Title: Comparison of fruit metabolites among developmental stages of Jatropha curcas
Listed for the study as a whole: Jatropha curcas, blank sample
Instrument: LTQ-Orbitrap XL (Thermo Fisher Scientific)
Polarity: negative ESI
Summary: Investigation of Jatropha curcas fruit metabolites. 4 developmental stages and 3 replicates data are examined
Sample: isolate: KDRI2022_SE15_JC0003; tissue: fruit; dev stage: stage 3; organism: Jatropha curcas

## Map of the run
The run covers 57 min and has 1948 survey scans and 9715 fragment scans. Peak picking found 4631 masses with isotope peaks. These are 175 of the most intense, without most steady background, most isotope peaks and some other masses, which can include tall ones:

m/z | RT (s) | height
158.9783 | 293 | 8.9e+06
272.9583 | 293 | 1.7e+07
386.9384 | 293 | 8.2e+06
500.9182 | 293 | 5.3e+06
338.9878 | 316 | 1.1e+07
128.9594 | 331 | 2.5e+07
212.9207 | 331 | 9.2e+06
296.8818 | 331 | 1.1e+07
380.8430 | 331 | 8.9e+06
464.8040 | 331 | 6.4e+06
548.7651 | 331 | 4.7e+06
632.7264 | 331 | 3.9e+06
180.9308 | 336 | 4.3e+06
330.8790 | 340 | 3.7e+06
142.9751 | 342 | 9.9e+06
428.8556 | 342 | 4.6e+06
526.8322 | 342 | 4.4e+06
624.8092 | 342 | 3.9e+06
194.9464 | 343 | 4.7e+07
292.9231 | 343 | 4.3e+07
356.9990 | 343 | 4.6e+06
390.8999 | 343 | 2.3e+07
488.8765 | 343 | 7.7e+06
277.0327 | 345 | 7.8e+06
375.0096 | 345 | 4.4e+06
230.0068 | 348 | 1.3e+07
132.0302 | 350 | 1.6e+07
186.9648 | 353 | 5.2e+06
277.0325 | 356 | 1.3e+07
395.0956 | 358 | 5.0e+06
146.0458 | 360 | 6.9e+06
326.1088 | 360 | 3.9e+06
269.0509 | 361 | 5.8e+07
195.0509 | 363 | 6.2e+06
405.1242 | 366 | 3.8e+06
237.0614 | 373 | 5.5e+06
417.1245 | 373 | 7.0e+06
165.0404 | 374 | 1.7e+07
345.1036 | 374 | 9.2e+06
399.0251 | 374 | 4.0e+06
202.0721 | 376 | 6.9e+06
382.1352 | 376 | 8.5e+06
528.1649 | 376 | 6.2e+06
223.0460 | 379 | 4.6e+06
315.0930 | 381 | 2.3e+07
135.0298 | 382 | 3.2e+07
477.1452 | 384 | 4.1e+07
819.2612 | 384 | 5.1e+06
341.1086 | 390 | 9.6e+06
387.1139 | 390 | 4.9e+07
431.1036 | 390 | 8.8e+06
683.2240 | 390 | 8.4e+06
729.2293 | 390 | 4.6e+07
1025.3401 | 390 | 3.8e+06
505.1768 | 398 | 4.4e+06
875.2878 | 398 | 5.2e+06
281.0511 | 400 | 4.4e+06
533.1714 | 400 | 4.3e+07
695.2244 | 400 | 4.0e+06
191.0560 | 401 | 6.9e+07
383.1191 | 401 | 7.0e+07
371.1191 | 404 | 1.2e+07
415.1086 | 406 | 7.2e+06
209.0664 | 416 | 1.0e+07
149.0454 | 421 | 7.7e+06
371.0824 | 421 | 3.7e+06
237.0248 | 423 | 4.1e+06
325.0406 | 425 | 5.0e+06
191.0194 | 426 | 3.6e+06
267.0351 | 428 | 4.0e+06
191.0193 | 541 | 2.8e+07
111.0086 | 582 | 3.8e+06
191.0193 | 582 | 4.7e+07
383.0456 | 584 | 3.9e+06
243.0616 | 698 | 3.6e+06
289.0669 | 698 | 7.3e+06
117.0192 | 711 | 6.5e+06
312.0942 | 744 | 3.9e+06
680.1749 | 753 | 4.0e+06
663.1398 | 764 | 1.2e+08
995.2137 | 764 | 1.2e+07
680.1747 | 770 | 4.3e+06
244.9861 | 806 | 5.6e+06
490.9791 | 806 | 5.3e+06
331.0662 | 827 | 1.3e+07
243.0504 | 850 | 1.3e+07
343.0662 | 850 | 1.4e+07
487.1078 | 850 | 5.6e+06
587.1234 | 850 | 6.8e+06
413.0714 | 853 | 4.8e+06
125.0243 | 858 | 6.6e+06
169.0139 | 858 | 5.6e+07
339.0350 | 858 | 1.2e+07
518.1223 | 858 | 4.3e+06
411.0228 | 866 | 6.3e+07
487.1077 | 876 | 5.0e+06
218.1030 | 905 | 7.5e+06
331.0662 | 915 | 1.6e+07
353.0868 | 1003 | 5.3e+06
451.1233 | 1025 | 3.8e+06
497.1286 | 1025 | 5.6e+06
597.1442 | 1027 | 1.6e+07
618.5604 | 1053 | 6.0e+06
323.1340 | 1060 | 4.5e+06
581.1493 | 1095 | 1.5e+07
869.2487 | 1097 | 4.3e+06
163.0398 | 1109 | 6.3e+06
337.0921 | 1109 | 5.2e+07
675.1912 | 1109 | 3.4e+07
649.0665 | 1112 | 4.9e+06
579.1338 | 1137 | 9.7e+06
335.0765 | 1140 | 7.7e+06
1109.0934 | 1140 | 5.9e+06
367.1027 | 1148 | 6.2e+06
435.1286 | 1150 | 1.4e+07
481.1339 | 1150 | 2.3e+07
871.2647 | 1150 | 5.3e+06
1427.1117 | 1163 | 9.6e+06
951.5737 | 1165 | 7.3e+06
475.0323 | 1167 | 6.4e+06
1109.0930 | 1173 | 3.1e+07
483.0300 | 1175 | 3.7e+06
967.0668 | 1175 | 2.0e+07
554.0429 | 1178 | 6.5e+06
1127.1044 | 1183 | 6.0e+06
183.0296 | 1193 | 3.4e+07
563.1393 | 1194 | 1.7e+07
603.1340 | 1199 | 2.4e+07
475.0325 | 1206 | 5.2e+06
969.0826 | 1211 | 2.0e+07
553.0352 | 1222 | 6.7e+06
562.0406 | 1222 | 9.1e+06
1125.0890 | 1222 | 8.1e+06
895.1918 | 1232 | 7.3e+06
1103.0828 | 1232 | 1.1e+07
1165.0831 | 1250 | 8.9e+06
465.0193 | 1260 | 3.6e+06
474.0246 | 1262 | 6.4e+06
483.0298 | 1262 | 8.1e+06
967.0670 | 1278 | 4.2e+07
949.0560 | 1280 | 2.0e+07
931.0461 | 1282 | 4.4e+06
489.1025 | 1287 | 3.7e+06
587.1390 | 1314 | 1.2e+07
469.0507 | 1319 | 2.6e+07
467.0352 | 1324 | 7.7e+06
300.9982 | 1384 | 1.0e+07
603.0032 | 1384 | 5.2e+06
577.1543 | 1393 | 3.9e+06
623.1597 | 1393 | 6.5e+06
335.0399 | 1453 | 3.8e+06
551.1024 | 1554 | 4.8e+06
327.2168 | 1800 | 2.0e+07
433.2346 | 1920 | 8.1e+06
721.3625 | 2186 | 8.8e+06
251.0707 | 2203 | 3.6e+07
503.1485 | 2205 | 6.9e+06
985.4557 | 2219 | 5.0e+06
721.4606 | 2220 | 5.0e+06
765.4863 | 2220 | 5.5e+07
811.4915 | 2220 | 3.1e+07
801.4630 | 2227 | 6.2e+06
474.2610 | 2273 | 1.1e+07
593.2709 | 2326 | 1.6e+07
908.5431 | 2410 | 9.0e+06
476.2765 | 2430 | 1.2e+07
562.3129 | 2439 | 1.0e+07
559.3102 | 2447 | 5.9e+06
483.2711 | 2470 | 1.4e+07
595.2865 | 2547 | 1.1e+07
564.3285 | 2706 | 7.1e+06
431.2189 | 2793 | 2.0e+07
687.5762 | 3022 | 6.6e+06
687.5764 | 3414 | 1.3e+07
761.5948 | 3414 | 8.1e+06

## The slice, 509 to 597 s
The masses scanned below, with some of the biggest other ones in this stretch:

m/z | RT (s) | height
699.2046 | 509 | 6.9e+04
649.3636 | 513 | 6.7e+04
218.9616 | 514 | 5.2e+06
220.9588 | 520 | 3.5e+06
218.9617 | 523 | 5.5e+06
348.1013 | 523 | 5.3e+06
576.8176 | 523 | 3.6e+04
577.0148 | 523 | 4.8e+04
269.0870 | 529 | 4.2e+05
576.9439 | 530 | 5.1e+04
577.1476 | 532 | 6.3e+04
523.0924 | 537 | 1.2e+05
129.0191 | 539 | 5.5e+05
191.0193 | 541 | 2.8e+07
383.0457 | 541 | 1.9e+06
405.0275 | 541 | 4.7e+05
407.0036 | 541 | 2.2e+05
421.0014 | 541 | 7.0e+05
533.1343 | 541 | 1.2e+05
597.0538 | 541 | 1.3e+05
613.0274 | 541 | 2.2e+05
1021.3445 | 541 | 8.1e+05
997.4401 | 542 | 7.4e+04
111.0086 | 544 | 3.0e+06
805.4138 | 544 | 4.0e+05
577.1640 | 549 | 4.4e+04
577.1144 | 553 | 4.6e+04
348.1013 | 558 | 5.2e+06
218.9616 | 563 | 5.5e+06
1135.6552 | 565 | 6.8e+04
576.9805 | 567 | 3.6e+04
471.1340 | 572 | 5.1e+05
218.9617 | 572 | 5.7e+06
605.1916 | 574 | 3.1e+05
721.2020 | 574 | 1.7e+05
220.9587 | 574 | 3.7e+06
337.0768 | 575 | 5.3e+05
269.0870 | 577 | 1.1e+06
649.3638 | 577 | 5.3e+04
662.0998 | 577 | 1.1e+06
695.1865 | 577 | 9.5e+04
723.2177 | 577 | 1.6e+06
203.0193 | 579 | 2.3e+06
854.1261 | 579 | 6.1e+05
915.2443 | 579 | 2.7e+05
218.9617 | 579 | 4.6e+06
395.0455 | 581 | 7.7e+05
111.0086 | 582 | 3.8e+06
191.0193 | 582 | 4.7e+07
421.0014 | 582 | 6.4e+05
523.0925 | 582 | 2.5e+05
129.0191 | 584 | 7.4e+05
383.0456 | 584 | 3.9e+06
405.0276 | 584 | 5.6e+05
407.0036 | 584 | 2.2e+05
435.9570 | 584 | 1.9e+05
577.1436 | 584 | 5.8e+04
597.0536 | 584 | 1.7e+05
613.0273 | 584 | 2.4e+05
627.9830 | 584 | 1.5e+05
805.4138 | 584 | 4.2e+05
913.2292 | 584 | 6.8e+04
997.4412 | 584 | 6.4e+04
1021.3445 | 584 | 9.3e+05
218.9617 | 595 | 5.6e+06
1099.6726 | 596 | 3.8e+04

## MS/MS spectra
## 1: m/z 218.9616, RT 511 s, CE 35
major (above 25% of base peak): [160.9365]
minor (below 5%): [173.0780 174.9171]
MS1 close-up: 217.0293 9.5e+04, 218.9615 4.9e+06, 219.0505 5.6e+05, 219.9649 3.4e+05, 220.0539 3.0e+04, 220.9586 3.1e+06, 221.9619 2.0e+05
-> Composition C8H5Cl2O3-; not identified further. This scan alone may not settle the call. Much of the strong signal is not assigned to this ion.

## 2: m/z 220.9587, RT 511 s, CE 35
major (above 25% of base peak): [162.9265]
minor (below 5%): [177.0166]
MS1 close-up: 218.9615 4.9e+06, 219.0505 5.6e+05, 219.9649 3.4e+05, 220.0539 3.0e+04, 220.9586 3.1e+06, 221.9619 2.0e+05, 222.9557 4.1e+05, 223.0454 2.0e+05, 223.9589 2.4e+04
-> Ion formula probably C8H5Cl2O3-. The selected precursor is its M+2 isotope peak.

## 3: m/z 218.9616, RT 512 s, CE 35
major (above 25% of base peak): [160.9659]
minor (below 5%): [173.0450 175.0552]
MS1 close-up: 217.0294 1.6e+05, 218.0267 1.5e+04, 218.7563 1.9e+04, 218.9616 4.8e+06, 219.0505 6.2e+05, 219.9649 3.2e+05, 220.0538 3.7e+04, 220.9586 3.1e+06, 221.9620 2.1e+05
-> Composition C8H5Cl2O3-; not identified further. This scan alone may not settle the call. Much of the strong signal is not assigned to this ion.

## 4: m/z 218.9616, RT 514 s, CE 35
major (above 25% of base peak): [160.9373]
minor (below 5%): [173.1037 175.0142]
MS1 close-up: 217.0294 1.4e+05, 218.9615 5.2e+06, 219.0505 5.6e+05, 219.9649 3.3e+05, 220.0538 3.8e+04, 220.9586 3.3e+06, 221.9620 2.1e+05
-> Composition C8H5Cl2O3-; not identified further. This scan alone may not settle the call. Much of the strong signal is not assigned to this ion.

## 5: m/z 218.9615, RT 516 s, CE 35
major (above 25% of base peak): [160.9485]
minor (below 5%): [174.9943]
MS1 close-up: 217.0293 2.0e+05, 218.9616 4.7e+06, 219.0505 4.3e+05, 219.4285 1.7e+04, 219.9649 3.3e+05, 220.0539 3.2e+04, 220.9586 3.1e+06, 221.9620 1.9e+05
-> Composition C8H5Cl2O3-; not identified further. This scan alone may not settle the call. Much of the strong signal is not assigned to this ion.

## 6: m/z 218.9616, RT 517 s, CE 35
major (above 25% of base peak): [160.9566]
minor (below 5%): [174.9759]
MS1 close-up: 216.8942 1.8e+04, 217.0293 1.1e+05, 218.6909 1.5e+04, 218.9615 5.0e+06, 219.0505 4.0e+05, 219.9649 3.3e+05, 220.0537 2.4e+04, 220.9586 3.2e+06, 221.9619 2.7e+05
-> Tentatively 2,4-Dichlorophenoxyacetic acid, O=C(O)COc1ccc(Cl)cc1Cl or a related isomer (C8H6Cl2O3, [M-H]-). Likely class: Benzene and substituted derivatives.
Peak formulas, by exact mass:
- m/z 160.9566 C6H3Cl2O-
Structure candidates for C8H6Cl2O3 [M-H]-, most likely first:
- 2,4-Dichlorophenoxyacetic acid, O=C(O)COc1ccc(Cl)cc1Cl 0.35
- other 0.65

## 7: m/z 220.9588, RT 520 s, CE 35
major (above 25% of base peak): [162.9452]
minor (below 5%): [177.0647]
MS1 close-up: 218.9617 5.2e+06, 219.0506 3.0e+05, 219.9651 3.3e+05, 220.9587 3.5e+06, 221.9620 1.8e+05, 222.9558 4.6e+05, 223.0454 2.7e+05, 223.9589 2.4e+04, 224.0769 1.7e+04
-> Composition C8H5Cl2O3-; not identified further. The selected precursor is its M+2 isotope peak.

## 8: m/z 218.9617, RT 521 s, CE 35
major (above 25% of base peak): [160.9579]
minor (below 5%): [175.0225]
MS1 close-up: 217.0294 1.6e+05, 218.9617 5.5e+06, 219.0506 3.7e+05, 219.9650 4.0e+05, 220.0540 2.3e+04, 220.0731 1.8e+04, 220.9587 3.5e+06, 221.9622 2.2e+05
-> [M-H]- of C8H6Cl2O3; best candidate, uncertain: 2,4-Dichlorophenoxyacetic acid, O=C(O)COc1ccc(Cl)cc1Cl. Likely class: Benzene and substituted derivatives. This scan alone may not settle the call.
Peak formulas, by exact mass:
- m/z 160.9579 C6H3Cl2O-
Structure candidates for C8H6Cl2O3 [M-H]-, most likely first:
- 2,4-Dichlorophenoxyacetic acid, O=C(O)COc1ccc(Cl)cc1Cl 0.61
- 3,4-dichlorophenoxyacetic acid, O=C(O)COc1ccc(Cl)c(Cl)c1 0.04
- other 0.35

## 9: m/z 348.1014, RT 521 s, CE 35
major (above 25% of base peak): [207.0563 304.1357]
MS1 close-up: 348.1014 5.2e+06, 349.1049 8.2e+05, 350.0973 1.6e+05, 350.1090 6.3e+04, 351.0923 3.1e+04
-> Tentatively Ampicillin, CC1(C)SC2C(NC(=O)C(N)c3ccccc3)C(=O)N2C1C(=O)O or a related isomer (C16H19N3O4S, [M-H]-). This scan alone may not settle the call.
Peak formulas, by exact mass:
- m/z 207.0563 C13H7N2O-

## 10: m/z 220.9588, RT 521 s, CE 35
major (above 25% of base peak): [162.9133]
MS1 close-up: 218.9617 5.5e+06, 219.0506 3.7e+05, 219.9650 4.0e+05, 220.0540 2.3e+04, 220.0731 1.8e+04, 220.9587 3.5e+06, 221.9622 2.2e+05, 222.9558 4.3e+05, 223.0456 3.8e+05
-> Composition C8H5Cl2O3-; not identified further. The selected precursor is its M+2 isotope peak.

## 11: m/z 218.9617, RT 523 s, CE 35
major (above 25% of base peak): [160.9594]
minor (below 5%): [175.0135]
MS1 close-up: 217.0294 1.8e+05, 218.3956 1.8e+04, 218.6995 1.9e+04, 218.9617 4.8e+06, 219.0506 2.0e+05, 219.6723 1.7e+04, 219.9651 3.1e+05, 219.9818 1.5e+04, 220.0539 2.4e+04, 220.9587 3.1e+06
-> Composition C8H5Cl2O3-; not identified further. This scan alone may not settle the call. Much of the strong signal is not assigned to this ion.

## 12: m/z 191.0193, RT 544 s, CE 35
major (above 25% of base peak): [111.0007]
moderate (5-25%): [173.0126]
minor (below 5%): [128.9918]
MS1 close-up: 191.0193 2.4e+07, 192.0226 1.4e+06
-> Ion formula probably C6H7O7-. This scan alone may not settle the call. Much of the strong signal is not assigned to this ion.

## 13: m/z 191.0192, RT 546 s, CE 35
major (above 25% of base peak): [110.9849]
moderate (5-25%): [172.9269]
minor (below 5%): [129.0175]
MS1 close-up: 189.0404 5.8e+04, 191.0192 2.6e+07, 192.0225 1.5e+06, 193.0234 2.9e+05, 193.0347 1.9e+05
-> Ion formula probably C6H7O7-. This scan alone may not settle the call. Much of the strong signal is not assigned to this ion.

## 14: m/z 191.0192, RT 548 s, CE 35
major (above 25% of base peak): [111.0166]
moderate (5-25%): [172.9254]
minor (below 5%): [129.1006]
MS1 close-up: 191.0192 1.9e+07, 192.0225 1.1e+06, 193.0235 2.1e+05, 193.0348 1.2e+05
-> Likely inorganic or metal-containing ion. This scan alone may not settle the call.

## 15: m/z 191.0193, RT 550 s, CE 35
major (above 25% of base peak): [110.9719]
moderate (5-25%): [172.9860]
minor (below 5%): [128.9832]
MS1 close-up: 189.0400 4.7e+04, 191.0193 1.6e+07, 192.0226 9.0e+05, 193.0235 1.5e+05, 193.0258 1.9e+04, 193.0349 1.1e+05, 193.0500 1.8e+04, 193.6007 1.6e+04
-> Ion formula probably C6H7O7-. This scan alone may not settle the call. Much of the strong signal is not assigned to this ion.

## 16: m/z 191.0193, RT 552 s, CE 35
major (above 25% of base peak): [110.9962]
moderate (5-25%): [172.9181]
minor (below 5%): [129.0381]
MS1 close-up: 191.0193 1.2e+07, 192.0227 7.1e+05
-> Ion formula probably C6H7O7-. This scan alone may not settle the call. Much of the strong signal is not assigned to this ion.

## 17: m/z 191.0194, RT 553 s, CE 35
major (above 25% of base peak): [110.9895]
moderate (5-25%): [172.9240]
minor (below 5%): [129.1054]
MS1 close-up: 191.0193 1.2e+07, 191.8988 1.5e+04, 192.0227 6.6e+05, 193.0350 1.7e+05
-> Ion formula probably C6H7O7-. This scan alone may not settle the call. Much of the strong signal is not assigned to this ion.

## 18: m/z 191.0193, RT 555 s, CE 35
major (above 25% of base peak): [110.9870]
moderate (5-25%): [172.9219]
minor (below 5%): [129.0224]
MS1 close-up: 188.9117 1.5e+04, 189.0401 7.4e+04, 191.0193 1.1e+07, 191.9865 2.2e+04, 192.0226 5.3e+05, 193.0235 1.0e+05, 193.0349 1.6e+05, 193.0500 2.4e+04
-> Ion formula probably C6H7O7-. This scan alone may not settle the call. Much of the strong signal is not assigned to this ion.

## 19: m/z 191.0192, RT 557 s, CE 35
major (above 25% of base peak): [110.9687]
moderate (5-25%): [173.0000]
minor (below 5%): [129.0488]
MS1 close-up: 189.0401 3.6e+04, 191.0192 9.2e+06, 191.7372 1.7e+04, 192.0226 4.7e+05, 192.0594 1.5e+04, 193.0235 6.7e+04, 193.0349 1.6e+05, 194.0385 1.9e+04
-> Ion formula probably C6H7O7-. This scan alone may not settle the call. Much of the strong signal is not assigned to this ion.

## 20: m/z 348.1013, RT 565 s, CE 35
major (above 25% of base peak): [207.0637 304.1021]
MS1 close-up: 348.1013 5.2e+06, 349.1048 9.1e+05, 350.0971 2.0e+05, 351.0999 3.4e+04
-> Tentatively Ampicillin, CC1(C)SC2C(NC(=O)C(N)c3ccccc3)C(=O)N2C1C(=O)O or a related isomer (C16H19N3O4S, [M-H]-).
Structure candidates for C16H19N3O4S [M-H]-, most likely first:
- Ampicillin, CC1(C)SC2C(NC(=O)C(N)c3ccccc3)C(=O)N2C1C(=O)O 0.49
- Penicillin T, CC1(C)SC2C(NC(=O)Cc3ccc(N)cc3)C(=O)N2C1C(=O)O 0.08
- other 0.43

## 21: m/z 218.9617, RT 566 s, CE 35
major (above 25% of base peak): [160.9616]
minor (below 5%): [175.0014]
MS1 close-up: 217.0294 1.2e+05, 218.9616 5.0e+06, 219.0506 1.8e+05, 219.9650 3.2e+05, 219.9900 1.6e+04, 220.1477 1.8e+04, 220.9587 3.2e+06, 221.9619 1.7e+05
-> Composition C8H5Cl2O3-; not identified further. This scan alone may not settle the call. Much of the strong signal is not assigned to this ion.

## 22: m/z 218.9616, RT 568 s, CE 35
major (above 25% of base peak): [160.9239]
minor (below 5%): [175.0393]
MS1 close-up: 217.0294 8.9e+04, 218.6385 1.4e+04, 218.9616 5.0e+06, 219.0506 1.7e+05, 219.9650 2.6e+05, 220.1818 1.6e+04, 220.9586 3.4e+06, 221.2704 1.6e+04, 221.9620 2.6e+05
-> Composition C8H5Cl2O3-; not identified further. This scan alone may not settle the call. Much of the strong signal is not assigned to this ion.

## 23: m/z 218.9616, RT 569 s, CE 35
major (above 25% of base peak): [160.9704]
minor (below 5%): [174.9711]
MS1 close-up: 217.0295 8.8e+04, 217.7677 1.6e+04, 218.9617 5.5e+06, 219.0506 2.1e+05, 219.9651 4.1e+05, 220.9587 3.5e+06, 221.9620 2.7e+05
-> Ion formula probably C8H5Cl2O3-. Much of the strong signal is not assigned to this ion.

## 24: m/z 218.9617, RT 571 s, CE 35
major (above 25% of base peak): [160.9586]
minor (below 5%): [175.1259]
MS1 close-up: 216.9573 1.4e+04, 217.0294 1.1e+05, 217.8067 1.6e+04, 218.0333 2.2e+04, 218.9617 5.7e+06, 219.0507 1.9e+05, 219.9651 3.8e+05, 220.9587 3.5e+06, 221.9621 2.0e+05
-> Composition C8H5Cl2O3-; not identified further. This scan alone may not settle the call. Much of the strong signal is not assigned to this ion.

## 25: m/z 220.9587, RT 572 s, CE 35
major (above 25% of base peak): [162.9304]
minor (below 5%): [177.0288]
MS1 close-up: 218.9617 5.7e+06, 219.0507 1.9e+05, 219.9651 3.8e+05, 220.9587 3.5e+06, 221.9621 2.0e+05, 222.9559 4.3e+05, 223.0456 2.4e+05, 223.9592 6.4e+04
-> Composition C8H5Cl2O3-; not identified further. The selected precursor is its M+2 isotope peak.

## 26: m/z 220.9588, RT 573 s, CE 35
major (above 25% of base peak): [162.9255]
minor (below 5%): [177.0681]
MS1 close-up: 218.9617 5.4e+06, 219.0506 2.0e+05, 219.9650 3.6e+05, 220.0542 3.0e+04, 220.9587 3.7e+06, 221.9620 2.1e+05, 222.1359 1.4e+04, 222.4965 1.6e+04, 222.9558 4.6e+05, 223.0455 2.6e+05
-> Composition C8H5Cl2O3-; not identified further. The selected precursor is its M+2 isotope peak.

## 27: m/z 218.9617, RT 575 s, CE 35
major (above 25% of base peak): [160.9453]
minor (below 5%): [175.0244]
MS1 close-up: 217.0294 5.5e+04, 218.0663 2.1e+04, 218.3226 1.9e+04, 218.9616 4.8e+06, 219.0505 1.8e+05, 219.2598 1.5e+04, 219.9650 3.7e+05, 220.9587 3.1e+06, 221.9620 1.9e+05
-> Ion formula probably C8H5Cl2O3-. This scan alone may not settle the call. Much of the strong signal is not assigned to this ion.

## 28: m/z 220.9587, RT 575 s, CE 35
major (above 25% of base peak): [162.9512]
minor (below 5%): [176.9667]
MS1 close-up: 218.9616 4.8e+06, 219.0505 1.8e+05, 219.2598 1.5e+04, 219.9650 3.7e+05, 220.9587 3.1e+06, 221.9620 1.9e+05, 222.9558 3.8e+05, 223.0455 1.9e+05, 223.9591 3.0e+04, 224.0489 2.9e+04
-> Composition C8H5Cl2O3-; not identified further. The selected precursor is its M+2 isotope peak.

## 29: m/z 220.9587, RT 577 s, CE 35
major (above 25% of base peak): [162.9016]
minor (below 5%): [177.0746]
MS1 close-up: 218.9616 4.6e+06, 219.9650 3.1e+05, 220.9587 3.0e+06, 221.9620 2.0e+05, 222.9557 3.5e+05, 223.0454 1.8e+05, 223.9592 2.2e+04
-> Ion formula probably C8H5Cl2O3-. The selected precursor is its M+2 isotope peak.

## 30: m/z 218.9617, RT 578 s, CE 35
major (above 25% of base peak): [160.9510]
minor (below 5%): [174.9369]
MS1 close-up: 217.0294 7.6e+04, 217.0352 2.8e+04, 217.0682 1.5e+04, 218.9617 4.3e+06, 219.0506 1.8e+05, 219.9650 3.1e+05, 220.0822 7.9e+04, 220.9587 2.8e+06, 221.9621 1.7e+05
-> Ion formula probably C8H5Cl2O3-. Much of the strong signal is not assigned to this ion.

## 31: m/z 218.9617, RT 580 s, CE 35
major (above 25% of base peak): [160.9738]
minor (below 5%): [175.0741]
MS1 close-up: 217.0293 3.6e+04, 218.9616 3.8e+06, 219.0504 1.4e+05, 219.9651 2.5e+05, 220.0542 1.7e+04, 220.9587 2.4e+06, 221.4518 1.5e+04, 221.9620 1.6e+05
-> Ion formula probably C8H5Cl2O3-. This scan alone may not settle the call. Much of the strong signal is not assigned to this ion.

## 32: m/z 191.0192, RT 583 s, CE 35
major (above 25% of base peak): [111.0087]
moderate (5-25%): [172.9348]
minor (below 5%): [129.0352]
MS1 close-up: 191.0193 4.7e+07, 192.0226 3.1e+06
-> Ion formula probably C6H7O7-.
Peak formulas, by exact mass:
- m/z 111.0087 C5H3O3-
Structure candidates for C6H8O7 [M-H]-, most likely first:
- Citric acid, O=C(O)CC(O)(CC(=O)O)C(=O)O 0.32
- Glucaro-1,4-lactone, O=C1OC(C(O)C(=O)O)C(O)C1O 0.05
- other 0.63

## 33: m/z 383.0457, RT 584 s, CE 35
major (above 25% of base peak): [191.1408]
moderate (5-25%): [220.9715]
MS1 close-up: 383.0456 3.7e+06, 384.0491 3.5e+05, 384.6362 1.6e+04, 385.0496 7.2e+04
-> Ion formula probably C12H15O14-. Another ion of the same compound would help confirm this. Much of the strong signal is not assigned to this ion.

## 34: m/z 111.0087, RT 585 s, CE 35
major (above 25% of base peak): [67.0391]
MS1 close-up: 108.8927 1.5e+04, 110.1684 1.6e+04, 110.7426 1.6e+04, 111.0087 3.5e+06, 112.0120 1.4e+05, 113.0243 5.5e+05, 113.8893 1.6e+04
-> Comes out with scan 32, which has this ion among its fragments, so it may be a piece broken off in the ion source. Without that clue: Ion formula probably C5H3O3-. Much of the strong signal is not assigned to this ion.

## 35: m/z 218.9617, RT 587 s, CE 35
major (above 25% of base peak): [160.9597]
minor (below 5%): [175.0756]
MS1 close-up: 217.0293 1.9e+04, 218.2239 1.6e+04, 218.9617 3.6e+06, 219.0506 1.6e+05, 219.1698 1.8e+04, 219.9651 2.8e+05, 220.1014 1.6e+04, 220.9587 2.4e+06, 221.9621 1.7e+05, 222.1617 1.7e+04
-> [M-H]- of C8H6Cl2O3; best candidate, uncertain: 2,4-Dichlorophenoxyacetic acid, O=C(O)COc1ccc(Cl)cc1Cl. Much of the strong signal is not assigned to this ion.

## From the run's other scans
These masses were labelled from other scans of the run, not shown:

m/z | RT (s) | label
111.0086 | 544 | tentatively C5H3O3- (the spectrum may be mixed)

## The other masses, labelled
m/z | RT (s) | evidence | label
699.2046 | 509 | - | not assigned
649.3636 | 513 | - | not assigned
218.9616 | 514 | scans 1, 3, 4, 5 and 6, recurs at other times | tentatively 2,4-Dichlorophenoxyacetic acid or an isomer, C8H6Cl2O3 [M-H]- (perhaps background, or a peak's tail)
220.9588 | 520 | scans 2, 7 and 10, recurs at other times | perhaps an isotope peak of C8H5Cl2O3- (perhaps background, or a peak's tail)
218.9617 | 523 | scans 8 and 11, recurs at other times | tentatively 2,4-Dichlorophenoxyacetic acid, C8H6Cl2O3 [M-H]- (perhaps background, or a peak's tail)
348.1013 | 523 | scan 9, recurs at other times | tentatively Ampicillin or an isomer, C16H19N3O4S [M-H]- (perhaps background, or a peak's tail)
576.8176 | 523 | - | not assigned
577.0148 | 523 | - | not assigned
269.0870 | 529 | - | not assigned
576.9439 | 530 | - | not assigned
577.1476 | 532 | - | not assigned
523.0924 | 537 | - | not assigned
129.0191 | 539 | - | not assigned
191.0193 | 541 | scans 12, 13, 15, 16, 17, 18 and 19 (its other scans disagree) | tentatively C6H7O7- (the spectrum may be mixed), which with 383.0457 and 405.0275 fits [M-H]- of C6H8O7
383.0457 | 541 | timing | probably [2M-H]- of the molecule that gives 191.0193 (tentatively C6H8O7)
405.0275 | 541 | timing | probably [2M+Na-2H]- of the molecule that gives 191.0193 (tentatively C6H8O7)
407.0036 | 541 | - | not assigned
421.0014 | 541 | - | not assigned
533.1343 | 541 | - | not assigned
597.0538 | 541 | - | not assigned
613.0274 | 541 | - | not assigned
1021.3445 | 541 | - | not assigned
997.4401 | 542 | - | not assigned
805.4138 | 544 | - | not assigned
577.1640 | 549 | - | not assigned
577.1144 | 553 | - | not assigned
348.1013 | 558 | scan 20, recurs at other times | tentatively Ampicillin or an isomer, C16H19N3O4S [M-H]- (perhaps background, or a peak's tail)
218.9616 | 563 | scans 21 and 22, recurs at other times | probably C8H5Cl2O3- (the spectrum may be mixed) (perhaps background, or a peak's tail)
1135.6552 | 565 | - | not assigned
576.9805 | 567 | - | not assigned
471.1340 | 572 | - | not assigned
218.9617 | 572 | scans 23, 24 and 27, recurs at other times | tentatively C8H5Cl2O3- (the spectrum may be mixed) (perhaps background, or a peak's tail)
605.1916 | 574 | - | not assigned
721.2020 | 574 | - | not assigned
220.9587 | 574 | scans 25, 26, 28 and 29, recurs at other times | perhaps an isotope peak of C8H5Cl2O3- (perhaps background, or a peak's tail)
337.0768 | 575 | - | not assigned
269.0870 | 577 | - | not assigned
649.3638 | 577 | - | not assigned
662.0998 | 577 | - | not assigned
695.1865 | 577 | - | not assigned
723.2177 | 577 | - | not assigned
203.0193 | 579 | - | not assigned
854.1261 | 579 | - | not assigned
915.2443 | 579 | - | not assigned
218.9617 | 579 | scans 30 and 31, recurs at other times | tentatively C8H5Cl2O3- (the spectrum may be mixed) (perhaps background, or a peak's tail)
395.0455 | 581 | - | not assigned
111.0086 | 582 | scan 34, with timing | C5H3O3-, probably an in-source fragment of the molecule that gives 191.0193 (tentatively C6H7O7-)
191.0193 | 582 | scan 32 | tentatively C6H7O7-
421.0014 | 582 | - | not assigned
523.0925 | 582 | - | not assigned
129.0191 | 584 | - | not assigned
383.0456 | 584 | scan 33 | tentatively C12H15O14- (the spectrum may be mixed)
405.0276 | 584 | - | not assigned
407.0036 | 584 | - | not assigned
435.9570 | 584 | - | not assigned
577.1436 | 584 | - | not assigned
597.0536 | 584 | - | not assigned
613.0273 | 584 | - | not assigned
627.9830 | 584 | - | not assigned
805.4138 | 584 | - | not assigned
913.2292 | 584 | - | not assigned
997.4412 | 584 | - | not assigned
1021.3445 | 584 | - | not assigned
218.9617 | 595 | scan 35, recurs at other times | tentatively 2,4-Dichlorophenoxyacetic acid, C8H6Cl2O3 [M-H]- (the spectrum may be mixed) (perhaps background, or a peak's tail)
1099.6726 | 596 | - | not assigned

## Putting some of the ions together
- At 541 s, 3 masses probably come from one molecule, C6H8O7: 191.0193 [M-H]-, 383.0457 [2M-H]- and 405.0275 [2M+Na-2H]-.